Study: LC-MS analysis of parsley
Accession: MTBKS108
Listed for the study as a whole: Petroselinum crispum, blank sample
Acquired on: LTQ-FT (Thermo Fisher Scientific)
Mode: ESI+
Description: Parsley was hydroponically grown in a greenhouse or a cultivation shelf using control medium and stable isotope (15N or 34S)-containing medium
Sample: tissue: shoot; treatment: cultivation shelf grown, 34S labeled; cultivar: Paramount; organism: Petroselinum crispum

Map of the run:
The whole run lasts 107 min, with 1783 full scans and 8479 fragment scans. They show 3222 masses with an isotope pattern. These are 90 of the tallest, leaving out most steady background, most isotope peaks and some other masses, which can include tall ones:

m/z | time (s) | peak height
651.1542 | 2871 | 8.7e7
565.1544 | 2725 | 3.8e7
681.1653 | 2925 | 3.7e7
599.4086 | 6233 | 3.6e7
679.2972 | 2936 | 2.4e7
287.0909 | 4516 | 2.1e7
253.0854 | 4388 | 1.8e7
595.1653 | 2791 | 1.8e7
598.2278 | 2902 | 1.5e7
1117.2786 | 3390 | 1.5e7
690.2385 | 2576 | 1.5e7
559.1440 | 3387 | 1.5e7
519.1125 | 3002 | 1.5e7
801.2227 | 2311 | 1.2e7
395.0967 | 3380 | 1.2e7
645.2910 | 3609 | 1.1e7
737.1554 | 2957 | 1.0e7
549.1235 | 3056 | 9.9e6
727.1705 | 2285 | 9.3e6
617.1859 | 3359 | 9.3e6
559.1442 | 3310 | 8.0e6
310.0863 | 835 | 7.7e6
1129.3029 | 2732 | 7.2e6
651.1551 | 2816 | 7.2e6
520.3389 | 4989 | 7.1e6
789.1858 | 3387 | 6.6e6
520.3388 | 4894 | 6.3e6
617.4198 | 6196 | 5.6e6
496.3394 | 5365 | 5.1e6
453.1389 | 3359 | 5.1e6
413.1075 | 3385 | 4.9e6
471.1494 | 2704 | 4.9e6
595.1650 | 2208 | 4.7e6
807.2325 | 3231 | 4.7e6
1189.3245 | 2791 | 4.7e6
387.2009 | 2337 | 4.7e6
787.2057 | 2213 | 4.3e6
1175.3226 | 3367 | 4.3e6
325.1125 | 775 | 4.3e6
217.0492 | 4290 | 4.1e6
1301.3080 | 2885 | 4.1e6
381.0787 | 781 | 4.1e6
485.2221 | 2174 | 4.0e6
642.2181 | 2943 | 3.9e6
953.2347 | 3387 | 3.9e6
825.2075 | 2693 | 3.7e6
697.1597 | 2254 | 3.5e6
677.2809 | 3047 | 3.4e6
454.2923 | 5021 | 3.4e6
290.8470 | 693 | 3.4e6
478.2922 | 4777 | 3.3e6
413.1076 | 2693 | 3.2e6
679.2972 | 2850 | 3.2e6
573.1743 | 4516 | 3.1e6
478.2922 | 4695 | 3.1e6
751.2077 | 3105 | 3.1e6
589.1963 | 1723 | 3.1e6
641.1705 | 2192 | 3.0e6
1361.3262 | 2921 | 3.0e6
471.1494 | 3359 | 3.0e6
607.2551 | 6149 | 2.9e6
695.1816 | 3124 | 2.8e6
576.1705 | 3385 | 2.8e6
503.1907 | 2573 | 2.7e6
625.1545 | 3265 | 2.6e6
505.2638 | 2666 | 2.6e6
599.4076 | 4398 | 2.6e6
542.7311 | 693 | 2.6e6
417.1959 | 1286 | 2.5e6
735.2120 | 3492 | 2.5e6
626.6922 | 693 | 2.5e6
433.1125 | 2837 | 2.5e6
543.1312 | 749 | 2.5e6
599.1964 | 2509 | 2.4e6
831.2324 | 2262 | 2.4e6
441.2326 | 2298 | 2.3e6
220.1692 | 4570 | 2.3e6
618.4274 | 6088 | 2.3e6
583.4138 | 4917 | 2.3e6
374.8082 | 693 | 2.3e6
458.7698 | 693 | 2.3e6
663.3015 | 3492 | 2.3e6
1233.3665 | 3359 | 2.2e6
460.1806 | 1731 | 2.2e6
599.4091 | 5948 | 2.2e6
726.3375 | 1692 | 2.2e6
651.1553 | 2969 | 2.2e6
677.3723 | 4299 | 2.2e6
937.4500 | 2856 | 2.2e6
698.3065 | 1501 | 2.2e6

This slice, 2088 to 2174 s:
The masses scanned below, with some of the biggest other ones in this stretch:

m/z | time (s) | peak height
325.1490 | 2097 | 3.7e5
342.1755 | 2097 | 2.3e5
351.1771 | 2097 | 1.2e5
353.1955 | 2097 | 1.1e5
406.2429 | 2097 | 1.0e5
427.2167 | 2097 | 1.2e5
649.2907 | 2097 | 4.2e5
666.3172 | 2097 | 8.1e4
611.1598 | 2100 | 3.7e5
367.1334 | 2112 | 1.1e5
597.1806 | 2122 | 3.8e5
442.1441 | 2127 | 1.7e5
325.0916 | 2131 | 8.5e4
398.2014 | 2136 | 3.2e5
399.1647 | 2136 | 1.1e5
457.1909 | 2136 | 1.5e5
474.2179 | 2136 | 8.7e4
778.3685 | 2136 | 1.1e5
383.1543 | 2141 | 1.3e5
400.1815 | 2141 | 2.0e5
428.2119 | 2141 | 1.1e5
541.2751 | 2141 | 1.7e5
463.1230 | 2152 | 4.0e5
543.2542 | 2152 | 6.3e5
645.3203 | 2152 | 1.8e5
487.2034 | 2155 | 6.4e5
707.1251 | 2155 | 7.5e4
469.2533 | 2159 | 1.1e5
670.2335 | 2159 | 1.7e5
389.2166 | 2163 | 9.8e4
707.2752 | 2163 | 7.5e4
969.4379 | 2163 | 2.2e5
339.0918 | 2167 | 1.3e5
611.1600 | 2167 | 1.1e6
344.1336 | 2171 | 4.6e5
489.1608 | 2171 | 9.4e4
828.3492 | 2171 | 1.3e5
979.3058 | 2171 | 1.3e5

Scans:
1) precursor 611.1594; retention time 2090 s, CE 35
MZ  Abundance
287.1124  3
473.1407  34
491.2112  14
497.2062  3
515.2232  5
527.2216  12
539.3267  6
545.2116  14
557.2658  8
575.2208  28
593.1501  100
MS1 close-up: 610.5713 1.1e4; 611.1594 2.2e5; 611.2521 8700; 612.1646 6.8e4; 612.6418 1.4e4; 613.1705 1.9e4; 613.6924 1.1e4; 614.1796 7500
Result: Best ion formula, uncertain: C27H31O16+. This scan alone may not settle the call.

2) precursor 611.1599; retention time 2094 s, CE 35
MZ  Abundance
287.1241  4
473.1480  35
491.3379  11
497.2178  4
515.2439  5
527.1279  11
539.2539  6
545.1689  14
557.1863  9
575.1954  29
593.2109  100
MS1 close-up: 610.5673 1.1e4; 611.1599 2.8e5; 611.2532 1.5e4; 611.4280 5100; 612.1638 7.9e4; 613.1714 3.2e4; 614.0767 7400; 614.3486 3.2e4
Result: Best ion formula, uncertain: C27H31O16+. Some main peaks are unassigned, so the spectrum may be mixed.

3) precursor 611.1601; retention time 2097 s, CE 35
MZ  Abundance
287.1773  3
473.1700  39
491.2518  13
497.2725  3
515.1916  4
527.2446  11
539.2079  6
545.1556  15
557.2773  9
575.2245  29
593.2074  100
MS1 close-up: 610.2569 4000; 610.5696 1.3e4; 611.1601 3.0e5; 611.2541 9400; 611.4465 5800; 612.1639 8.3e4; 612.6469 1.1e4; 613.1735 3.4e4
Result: Best ion formula, uncertain: C27H31O16+. This scan alone may not settle the call. Some main peaks are unassigned, so the spectrum may be mixed.

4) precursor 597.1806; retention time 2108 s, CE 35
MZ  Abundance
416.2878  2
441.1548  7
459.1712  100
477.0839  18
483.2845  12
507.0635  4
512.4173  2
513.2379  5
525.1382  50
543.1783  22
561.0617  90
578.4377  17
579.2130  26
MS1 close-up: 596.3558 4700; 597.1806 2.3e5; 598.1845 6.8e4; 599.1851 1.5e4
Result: Best ion formula, uncertain: C27H33O15+.

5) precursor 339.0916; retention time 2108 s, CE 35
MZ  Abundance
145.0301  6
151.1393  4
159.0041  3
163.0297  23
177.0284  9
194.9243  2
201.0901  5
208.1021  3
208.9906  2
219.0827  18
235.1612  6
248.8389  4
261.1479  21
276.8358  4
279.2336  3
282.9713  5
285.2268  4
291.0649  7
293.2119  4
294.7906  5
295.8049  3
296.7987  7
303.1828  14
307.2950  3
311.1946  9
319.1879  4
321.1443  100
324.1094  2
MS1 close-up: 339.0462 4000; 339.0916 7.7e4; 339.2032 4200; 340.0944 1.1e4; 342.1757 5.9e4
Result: Best ion formula, uncertain: C12H19O11+. This scan alone may not settle the call. Some main peaks are unassigned, so the spectrum may be mixed.

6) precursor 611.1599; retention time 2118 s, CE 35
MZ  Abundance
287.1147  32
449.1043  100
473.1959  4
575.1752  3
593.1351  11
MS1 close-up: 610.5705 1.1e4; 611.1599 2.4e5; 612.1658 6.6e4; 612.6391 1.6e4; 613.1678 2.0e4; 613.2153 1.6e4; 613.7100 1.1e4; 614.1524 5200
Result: The ion is C27H31O16+. This scan alone may not settle the call.

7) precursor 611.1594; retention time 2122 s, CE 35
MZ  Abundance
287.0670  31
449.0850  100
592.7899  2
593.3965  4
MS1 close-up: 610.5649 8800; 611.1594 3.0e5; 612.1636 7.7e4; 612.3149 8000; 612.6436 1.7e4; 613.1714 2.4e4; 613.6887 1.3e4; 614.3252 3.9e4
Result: The ion is C27H31O16+. This scan alone may not settle the call. Confidence 0.97.
Fragment ions:
- 449.0850 C24H17O9+

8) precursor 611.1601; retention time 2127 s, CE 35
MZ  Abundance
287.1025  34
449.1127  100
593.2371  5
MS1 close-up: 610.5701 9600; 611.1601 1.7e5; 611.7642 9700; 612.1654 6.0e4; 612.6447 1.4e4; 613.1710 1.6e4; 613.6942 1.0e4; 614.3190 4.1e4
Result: The ion is C27H31O16+. This scan alone may not settle the call.

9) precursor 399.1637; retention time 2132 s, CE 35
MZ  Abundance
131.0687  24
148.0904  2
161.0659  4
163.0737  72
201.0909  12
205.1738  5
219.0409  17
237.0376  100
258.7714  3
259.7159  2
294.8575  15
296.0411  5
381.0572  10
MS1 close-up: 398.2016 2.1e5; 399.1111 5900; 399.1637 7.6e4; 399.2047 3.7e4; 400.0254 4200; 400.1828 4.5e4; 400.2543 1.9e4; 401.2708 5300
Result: Candidate ion formulas, none certain: C18H24N4NaO5+ 0.11.

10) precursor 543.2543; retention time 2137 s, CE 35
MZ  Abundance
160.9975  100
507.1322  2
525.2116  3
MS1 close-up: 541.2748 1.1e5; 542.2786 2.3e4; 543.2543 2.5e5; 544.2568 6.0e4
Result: Candidate ion formulas, none certain: C21H45NaO12P+ 0.20.

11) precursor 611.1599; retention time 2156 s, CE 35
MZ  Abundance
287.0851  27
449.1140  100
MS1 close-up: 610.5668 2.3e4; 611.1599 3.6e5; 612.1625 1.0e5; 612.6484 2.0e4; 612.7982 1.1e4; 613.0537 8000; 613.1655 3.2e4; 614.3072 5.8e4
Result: The ion is C27H31O16+.

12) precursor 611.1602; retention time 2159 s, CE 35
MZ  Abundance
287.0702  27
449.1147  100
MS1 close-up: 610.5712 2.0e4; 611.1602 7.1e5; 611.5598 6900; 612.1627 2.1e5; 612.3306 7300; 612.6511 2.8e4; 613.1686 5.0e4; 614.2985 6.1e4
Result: The ion is C27H31O16+.

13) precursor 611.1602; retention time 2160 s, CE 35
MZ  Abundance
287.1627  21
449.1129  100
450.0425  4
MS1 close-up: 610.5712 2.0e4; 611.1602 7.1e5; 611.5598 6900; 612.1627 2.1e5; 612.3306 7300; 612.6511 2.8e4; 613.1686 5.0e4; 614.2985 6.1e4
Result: The ion is C27H31O16+.

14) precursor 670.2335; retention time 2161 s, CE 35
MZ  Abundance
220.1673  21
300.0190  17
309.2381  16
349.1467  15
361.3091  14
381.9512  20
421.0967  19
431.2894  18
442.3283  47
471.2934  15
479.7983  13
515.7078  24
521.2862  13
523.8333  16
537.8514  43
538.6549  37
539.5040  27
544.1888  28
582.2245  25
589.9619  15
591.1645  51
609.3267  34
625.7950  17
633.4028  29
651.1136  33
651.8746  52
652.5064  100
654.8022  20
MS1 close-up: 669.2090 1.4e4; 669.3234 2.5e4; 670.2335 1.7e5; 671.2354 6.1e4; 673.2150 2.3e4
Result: Best ion formula, uncertain: C30H40NO16+. Some main peaks are unassigned, so the spectrum may be mixed.

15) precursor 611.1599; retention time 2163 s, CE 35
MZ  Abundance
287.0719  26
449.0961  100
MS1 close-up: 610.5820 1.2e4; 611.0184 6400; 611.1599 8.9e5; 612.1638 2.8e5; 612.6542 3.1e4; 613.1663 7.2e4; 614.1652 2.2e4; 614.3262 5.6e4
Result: The ion is C27H31O16+. This scan alone may not settle the call.

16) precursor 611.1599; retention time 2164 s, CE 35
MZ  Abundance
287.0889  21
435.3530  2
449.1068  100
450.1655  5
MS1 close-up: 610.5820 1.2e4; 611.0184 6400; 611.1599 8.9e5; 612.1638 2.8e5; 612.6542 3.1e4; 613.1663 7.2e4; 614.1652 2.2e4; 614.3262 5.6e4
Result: The ion is C27H31O16+. Confidence 0.94.
Fragment ions:
- 449.1068 C21H21O11+ loss of C6H10O5

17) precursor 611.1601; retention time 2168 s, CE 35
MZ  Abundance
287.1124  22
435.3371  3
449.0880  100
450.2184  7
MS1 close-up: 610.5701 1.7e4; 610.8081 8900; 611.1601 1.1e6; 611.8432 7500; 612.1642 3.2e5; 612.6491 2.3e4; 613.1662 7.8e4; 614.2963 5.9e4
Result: Best ion formula, uncertain: C27H31O16+. Confidence 0.68.
Fragment ions:
- 287.1124 C13H19O7+
- 449.0880 C24H17O9+

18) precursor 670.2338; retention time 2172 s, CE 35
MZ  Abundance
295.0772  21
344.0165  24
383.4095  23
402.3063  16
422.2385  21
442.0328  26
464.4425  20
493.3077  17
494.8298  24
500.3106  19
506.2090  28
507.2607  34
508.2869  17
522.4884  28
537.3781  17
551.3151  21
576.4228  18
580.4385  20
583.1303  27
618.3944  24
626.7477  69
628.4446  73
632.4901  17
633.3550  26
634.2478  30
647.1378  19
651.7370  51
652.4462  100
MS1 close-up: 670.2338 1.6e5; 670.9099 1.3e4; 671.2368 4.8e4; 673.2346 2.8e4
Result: Best ion formula, uncertain: C30H40NO16+. Some main peaks are unassigned, so the spectrum may be mixed.

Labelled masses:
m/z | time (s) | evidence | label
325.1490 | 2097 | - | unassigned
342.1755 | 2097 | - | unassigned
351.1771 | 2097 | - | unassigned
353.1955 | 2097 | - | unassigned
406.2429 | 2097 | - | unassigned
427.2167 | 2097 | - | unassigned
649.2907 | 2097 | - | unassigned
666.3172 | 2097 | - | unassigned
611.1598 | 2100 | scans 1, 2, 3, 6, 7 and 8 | tentatively C27H31O16+
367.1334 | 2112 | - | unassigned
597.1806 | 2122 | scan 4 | tentatively C27H33O15+
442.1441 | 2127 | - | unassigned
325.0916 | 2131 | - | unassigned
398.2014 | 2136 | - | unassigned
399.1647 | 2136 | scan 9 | unassigned
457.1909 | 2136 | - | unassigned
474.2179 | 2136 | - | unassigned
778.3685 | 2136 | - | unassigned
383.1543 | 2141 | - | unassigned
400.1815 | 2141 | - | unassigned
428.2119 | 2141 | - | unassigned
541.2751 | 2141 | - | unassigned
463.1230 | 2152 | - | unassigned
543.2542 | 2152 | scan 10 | unassigned
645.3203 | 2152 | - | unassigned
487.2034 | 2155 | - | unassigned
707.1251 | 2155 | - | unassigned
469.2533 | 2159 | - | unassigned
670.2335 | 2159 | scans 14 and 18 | tentatively C30H40NO16+ (the spectrum may be mixed)
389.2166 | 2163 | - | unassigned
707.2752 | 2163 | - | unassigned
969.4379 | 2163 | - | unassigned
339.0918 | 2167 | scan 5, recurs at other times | tentatively C12H19O11+ (the spectrum may be mixed) (perhaps background, or a peak's tail)
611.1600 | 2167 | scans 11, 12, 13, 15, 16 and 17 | probably C27H31O16+
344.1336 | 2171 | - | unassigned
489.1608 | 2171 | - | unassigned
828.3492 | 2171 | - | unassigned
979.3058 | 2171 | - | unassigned